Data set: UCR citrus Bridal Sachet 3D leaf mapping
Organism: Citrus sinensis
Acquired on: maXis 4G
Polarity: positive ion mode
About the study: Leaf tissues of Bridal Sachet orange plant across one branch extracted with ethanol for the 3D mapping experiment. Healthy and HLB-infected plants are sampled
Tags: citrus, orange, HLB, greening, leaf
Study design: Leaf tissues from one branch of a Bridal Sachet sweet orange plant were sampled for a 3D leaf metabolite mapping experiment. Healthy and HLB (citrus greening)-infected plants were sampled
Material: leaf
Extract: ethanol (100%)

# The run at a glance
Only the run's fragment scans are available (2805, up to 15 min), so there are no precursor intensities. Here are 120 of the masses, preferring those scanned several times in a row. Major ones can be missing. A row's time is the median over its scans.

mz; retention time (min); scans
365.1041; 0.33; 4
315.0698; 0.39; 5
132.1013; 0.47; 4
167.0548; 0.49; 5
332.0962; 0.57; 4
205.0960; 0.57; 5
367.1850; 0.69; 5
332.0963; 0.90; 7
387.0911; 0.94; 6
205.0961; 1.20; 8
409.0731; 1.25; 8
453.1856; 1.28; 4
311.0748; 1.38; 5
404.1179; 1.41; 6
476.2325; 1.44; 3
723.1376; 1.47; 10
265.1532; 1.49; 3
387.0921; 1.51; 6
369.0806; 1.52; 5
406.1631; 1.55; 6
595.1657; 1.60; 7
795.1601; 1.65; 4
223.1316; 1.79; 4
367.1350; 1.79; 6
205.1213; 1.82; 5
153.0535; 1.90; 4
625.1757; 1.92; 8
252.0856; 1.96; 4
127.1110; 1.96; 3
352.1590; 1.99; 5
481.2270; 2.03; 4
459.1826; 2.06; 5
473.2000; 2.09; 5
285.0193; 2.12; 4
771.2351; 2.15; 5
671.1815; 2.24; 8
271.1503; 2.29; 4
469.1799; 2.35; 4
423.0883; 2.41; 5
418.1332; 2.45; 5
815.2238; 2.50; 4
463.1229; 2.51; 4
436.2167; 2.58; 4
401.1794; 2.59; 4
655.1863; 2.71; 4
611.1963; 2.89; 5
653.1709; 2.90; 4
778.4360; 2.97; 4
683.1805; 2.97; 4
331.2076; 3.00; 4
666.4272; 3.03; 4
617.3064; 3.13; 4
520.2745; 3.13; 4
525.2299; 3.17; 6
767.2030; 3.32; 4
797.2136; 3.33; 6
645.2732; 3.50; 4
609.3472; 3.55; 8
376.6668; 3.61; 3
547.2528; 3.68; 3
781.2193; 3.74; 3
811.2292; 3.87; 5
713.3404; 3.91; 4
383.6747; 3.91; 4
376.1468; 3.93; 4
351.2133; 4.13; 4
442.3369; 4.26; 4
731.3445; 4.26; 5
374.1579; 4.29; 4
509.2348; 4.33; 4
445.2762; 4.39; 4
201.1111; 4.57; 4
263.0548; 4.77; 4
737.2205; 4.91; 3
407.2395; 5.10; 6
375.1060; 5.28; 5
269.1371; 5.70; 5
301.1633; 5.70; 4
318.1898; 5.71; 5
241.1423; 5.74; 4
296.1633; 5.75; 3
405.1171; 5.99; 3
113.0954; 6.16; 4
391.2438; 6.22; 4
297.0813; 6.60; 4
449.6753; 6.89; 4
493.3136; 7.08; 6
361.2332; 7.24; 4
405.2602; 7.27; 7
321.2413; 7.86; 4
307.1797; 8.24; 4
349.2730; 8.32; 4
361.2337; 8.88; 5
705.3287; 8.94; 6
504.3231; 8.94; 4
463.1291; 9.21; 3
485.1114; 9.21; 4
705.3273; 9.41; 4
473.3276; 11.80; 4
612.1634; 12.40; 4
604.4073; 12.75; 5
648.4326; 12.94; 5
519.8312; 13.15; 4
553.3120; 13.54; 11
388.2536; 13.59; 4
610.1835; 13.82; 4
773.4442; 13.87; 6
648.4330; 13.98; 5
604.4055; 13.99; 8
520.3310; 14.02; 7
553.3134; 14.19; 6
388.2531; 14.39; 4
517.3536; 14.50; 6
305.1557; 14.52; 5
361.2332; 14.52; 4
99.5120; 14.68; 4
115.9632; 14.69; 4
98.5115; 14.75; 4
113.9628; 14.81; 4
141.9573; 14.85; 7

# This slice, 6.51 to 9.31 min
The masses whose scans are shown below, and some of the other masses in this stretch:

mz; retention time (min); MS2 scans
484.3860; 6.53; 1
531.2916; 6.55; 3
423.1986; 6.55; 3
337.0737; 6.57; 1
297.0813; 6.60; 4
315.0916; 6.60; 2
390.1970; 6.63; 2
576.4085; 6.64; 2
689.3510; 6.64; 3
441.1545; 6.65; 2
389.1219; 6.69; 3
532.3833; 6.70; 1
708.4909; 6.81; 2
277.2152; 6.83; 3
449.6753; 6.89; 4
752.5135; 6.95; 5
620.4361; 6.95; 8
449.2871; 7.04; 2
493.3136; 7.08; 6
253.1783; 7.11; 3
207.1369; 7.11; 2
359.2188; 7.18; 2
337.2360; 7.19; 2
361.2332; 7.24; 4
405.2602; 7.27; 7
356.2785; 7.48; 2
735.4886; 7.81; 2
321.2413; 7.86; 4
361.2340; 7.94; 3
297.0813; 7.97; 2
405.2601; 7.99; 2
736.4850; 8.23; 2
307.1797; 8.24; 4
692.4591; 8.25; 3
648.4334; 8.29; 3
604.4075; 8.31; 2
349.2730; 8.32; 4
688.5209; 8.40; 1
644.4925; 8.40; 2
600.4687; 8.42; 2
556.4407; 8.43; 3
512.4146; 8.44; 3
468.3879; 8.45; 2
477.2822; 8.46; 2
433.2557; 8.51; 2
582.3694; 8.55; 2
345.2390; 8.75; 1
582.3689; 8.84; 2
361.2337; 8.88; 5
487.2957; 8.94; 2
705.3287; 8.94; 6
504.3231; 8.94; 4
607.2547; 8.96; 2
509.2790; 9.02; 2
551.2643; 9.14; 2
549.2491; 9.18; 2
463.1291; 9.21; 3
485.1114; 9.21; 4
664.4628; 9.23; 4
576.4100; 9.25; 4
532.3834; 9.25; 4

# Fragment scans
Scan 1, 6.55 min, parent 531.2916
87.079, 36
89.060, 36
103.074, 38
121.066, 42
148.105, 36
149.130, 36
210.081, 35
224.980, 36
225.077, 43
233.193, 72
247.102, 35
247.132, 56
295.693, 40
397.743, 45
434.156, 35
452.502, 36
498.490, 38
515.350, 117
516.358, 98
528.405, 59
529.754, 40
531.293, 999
Small ions: 89.060 C4H9O2+. Often a marker: 89.060 (polyethylene glycol unit); isomers are possible.

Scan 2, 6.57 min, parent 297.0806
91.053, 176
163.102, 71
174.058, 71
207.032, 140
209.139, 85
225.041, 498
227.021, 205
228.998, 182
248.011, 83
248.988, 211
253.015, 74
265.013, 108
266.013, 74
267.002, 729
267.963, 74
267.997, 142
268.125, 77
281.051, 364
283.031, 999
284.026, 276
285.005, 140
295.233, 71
No confident match or formula.

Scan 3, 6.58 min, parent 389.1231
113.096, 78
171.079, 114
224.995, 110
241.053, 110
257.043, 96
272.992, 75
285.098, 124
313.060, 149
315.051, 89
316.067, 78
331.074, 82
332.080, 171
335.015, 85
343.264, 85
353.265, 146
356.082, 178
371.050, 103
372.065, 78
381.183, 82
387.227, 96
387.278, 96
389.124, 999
Tentative composition C20H21O8+.

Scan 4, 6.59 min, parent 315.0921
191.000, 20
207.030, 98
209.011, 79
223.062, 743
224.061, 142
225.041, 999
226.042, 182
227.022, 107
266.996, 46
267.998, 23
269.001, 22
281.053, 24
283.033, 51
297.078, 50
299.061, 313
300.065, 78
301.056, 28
Likely siloxane background ion. Confidence 0.95.

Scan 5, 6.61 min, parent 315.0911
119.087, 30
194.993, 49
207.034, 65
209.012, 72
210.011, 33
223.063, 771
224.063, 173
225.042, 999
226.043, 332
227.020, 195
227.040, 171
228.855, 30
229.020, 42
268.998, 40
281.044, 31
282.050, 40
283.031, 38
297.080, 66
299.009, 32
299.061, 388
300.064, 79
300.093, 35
Likely siloxane background ion. Confidence 0.95.

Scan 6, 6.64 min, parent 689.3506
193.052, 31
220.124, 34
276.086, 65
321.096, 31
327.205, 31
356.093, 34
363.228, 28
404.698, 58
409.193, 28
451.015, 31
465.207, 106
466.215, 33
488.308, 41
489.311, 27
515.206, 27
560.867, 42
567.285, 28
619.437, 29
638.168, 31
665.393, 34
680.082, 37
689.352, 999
Not annotated.

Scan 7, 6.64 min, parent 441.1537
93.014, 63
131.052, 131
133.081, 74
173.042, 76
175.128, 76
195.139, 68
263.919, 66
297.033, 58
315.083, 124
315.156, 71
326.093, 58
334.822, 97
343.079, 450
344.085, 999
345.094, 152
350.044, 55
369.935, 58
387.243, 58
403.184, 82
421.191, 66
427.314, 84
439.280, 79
Tentative composition C24H25O8+. Confidence 0.53.
Fragment ions:
- 345.094 C18H17O7+ loss of C6H8O
- 343.079 C18H15O7+ loss of C6H10O
- 315.083 C17H15O6+

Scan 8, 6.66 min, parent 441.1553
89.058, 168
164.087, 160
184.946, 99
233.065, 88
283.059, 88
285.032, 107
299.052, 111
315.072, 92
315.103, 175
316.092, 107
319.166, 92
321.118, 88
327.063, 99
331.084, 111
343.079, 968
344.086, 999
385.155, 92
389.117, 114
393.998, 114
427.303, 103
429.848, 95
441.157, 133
Small ions: 89.058 C4H9O2+. Often a marker: 89.058 (polyethylene glycol unit); isomers are possible.

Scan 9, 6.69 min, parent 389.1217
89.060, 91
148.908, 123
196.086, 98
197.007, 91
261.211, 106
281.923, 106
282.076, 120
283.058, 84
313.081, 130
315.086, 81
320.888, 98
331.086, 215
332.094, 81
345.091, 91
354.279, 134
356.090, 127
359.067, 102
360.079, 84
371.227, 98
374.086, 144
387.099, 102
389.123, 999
Tentative composition C20H21O8+. Some main peaks are unassigned, so the spectrum may be mixed.

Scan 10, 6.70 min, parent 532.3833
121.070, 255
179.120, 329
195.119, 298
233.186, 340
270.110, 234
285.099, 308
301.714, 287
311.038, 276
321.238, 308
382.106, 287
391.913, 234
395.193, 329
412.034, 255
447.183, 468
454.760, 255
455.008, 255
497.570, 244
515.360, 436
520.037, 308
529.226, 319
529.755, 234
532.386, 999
The ion is C28H54NO8+. This scan alone may not settle the call.

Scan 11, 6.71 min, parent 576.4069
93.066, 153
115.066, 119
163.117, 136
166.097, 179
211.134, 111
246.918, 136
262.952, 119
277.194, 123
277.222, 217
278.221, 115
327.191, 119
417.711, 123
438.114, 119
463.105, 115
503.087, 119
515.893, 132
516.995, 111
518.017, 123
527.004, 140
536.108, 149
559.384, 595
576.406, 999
The ion is C30H58NO9+. This scan alone may not settle the call.

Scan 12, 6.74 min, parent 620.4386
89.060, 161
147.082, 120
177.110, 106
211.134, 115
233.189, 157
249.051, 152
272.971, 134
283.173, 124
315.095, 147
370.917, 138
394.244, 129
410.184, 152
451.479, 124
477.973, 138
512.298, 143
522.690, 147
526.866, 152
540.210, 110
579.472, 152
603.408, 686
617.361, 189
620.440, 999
Precursor loses NH3 to 603.408. Small ions: 89.060 C4H9O2+. Often a marker: 89.060 (polyethylene glycol unit); isomers are possible.

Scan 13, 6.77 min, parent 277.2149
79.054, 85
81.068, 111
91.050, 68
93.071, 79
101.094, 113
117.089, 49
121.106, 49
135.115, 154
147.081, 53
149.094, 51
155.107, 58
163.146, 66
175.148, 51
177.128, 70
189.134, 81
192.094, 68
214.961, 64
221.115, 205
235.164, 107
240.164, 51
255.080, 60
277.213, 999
Tentative composition C18H29O2+.

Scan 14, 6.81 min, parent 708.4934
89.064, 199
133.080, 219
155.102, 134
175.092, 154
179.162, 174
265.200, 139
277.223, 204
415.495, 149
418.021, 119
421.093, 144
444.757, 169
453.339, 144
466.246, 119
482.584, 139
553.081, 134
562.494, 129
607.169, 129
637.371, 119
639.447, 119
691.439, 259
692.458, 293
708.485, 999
Tentative composition C36H70NO12+. This scan alone may not settle the call. Some main peaks are unassigned, so the spectrum may be mixed.

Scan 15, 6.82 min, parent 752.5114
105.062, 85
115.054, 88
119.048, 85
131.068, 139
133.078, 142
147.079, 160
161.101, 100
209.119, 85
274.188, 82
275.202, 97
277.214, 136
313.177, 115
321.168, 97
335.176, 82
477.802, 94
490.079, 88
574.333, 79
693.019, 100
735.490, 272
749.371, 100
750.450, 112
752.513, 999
Small ions: 115.054 C9H7+.

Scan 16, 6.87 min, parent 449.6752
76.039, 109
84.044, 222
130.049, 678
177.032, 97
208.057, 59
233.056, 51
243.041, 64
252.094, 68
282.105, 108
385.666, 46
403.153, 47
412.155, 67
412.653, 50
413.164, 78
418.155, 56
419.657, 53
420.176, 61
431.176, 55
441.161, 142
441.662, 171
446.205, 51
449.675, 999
Small ions: 130.049 C5H8NO3+, 84.044 C4H6NO+, 76.039 C2H6NO2+. Often a marker: 84.044 (glutamate or glutamine fragment); isomers are possible.

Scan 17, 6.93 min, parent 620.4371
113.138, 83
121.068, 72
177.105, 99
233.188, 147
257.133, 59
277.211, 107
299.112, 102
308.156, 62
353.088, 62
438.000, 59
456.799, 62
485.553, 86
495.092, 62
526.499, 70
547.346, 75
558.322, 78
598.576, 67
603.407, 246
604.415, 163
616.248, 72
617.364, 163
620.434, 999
The ion is C32H62NO10+. This scan alone may not settle the call.

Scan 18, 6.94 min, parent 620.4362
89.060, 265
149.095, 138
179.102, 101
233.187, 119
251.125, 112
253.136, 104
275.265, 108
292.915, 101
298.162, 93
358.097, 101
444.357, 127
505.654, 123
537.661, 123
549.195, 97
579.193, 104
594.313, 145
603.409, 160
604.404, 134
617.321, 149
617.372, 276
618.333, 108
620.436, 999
The ion is C32H62NO10+. This scan alone may not settle the call.

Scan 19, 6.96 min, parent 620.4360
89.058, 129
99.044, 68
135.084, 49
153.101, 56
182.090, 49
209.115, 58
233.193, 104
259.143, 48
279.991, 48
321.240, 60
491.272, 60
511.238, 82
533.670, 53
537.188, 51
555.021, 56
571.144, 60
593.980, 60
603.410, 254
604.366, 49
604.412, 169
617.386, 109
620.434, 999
The ion is C32H62NO10+. This scan alone may not settle the call.

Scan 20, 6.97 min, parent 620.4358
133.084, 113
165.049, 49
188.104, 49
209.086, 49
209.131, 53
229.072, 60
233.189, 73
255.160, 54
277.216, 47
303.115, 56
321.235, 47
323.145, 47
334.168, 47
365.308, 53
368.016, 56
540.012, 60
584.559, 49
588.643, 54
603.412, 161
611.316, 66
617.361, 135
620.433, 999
Tentative composition C32H62NO10+.

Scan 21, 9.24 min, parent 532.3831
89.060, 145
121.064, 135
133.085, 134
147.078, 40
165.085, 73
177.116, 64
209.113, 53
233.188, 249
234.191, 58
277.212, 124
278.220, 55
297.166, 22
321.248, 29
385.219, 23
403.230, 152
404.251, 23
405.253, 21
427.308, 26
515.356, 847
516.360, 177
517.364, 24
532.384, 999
Likely CC(C)(C)CC(C)(C)c1ccc(OCCOCCOCCOCCOCCOCCOCCO)cc1 (C28H50O8, [M+NH4]+). Confidence 0.75.
Fragment ions:
- 532.384 precursor
- 515.356 C28H51O8+ loss of NH3
- 403.230 C20H35O8+
- 233.188 C16H25O+
- 121.064 C8H9O+
Candidates for C28H50O8 [M+NH4]+, with the chance of each:
- CC(C)(C)CC(C)(C)c1ccc(OCCOCCOCCOCCOCCOCCOCCO)cc1 (0.75)
- CCCCCC(C)(C)c1ccc(OCCOCCOCCOCCOCCOCCOCCO)cc1 (0.04)
- something else (0.21)

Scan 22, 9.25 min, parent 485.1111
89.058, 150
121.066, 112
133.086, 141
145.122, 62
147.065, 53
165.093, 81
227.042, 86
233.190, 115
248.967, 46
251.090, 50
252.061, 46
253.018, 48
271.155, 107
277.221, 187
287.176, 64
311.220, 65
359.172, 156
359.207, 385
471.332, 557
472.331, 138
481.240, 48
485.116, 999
Small ions: 145.122 C8H17O2+, 89.058 C4H9O2+. Often a marker: 89.058 (polyethylene glycol unit); isomers are possible.

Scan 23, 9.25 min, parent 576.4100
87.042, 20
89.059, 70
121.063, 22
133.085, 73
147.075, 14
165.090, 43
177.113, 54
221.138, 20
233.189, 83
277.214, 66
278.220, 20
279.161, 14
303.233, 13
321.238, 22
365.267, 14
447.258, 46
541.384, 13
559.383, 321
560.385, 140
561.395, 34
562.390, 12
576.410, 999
Likely Anapoe-X-114, CC(C)(C)CC(C)(C)c1ccc(OCCOCCOCCOCCOCCOCCOCCOCCO)cc1 (C30H54O9, [M+NH4]+). Confidence 0.74. Class: Benzene and substituted derivatives.
Fragment ions:
- 576.410 precursor
- 559.383 C30H55O9+ loss of NH3
- 447.258 C22H39O9+
- 277.214 C18H29O2+
- 233.189 C16H25O+
- 221.138 C10H21O5+
- 165.090 C10H13O2+
- 133.085 C6H13O3+
- 121.063 C8H9O+
- 89.059 C4H9O2+
- 87.042 C4H7O2+
Candidates for C30H54O9 [M+NH4]+, with the chance of each:
- Anapoe-X-114, CC(C)(C)CC(C)(C)c1ccc(OCCOCCOCCOCCOCCOCCOCCOCCO)cc1 (0.74)
- CCCCCCCCc1ccc(OCCOCCOCCOCCOCCOCCOCCOCCO)cc1 (0.04)
- something else (0.22)

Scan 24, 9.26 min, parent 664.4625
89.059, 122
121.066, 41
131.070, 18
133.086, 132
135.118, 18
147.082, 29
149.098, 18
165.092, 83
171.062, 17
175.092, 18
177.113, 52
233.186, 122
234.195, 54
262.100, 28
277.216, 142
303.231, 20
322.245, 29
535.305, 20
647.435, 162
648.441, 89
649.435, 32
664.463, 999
Tentative composition C34H66NO11+. Confidence 0.60.
Fragment ions:
- 664.463 precursor
- 647.435 C34H63O11+ loss of NH3
- 535.305 C26H47O11+
- 303.231 C20H31O2+
- 277.216 C18H29O2+
- 133.086 C6H13O3+
- 131.070 C6H11O3+
- 89.059 C4H9O2+

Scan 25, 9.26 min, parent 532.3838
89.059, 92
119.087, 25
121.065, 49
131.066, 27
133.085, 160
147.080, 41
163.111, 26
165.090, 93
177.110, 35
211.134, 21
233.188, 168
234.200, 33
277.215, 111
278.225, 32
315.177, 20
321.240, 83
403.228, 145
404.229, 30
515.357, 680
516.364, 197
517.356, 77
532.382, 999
Likely CC(C)(C)CC(C)(C)c1ccc(OCCOCCOCCOCCOCCOCCOCCO)cc1 (C28H50O8, [M+NH4]+). Confidence 0.75.
Fragment ions:
- 532.382 precursor
- 515.357 C28H51O8+ loss of NH3
- 403.228 C20H35O8+
- 277.215 C18H29O2+
- 233.188 C16H25O+
- 165.090 C10H13O2+
- 147.080 C10H11O+
- 121.065 C8H9O+
Candidates for C28H50O8 [M+NH4]+, with the chance of each:
- CC(C)(C)CC(C)(C)c1ccc(OCCOCCOCCOCCOCCOCCOCCO)cc1 (0.75)
- CCCCCC(C)(C)c1ccc(OCCOCCOCCOCCOCCOCCOCCO)cc1 (0.04)
- something else (0.21)

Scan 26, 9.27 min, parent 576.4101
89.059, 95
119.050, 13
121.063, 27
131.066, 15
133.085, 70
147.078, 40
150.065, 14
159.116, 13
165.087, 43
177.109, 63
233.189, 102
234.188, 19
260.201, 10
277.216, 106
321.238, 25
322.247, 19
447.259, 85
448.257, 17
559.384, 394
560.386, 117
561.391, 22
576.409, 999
Likely Anapoe-X-114, CC(C)(C)CC(C)(C)c1ccc(OCCOCCOCCOCCOCCOCCOCCOCCO)cc1 (C30H54O9, [M+NH4]+). Confidence 0.74.
Fragment ions:
- 576.409 precursor
- 559.384 C30H55O9+ loss of NH3
- 447.259 C22H39O9+
- 277.216 C18H29O2+
- 233.189 C16H25O+
- 147.078 C10H11O+
- 133.085 C6H13O3+
- 121.063 C8H9O+
- 89.059 C4H9O2+
Candidates for C30H54O9 [M+NH4]+, with the chance of each:
- Anapoe-X-114, CC(C)(C)CC(C)(C)c1ccc(OCCOCCOCCOCCOCCOCCOCCOCCO)cc1 (0.74)
- CCCCCCCCc1ccc(OCCOCCOCCOCCOCCOCCOCCOCCO)cc1 (0.04)
- something else (0.22)

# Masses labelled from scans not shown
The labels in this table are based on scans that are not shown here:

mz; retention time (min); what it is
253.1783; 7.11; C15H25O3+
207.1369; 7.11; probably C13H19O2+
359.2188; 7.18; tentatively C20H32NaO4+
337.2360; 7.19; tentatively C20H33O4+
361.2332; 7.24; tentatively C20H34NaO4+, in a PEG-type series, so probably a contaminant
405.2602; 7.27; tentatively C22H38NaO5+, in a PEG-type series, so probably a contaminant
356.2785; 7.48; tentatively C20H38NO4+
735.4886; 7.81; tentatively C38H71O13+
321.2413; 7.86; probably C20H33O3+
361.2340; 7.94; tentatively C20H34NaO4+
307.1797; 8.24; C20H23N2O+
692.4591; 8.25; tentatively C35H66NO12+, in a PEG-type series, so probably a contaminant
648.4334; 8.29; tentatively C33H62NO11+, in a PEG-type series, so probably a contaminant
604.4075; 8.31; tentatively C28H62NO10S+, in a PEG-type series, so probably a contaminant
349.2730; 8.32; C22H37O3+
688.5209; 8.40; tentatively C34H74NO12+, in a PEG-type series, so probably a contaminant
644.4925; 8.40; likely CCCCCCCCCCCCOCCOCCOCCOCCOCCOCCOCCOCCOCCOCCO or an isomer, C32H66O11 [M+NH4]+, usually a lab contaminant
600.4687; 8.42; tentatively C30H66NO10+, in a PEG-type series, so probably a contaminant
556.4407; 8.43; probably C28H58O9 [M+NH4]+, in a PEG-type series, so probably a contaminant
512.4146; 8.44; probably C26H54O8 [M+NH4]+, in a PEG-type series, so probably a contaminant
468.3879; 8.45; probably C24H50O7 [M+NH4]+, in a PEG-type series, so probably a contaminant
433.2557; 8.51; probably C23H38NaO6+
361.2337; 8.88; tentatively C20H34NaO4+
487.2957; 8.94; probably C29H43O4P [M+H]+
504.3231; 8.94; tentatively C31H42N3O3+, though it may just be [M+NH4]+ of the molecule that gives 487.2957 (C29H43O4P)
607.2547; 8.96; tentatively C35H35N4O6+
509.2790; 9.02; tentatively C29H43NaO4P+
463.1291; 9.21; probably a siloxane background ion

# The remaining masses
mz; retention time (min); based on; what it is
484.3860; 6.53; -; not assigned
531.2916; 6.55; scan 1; not assigned
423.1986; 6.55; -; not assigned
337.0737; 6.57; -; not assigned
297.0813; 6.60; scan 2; not assigned
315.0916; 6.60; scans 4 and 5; probably a siloxane background ion
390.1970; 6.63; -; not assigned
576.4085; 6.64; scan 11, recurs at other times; probably C30H58NO9+ (perhaps background, or a peak's tail)
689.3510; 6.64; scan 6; not assigned
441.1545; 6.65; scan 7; tentatively C24H25O8+
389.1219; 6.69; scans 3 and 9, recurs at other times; tentatively C20H21O8+ (perhaps background, or a peak's tail)
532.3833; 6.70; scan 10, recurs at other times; probably C28H54NO8+ (perhaps background, or a peak's tail)
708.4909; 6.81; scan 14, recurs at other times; tentatively C36H70NO12+ (the spectrum may be mixed) (perhaps background, or a peak's tail)
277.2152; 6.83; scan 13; tentatively C18H29O2+
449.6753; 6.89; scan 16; not assigned
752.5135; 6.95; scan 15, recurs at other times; not assigned (perhaps background, or a peak's tail)
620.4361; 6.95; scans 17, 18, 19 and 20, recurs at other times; probably C32H62NO10+ (perhaps background, or a peak's tail)
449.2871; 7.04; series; likely a PEG-type polymer or detergent, in a series with steps of C2H4O
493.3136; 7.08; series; likely a PEG-type polymer or detergent, in a series with steps of C2H4O
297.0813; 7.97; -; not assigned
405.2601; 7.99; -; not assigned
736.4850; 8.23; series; likely a PEG-type polymer or detergent, in a series with steps of C2H4O
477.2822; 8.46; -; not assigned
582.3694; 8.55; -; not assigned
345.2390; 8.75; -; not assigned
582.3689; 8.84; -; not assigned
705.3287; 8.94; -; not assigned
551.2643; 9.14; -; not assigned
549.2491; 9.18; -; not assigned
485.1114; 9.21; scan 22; not assigned
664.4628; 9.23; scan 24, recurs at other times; tentatively C34H66NO11+ (perhaps background, or a peak's tail)
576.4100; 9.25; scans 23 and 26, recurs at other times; likely Anapoe-X-114, C30H54O9 [M+NH4]+, usually a lab contaminant (perhaps background, or a peak's tail)
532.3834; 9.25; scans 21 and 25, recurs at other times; likely CC(C)(C)CC(C)(C)c1ccc(OCCOCCOCCOCCOCCOCCOCCO)cc1, C28H50O8 [M+NH4]+, usually a lab contaminant (perhaps background, or a peak's tail)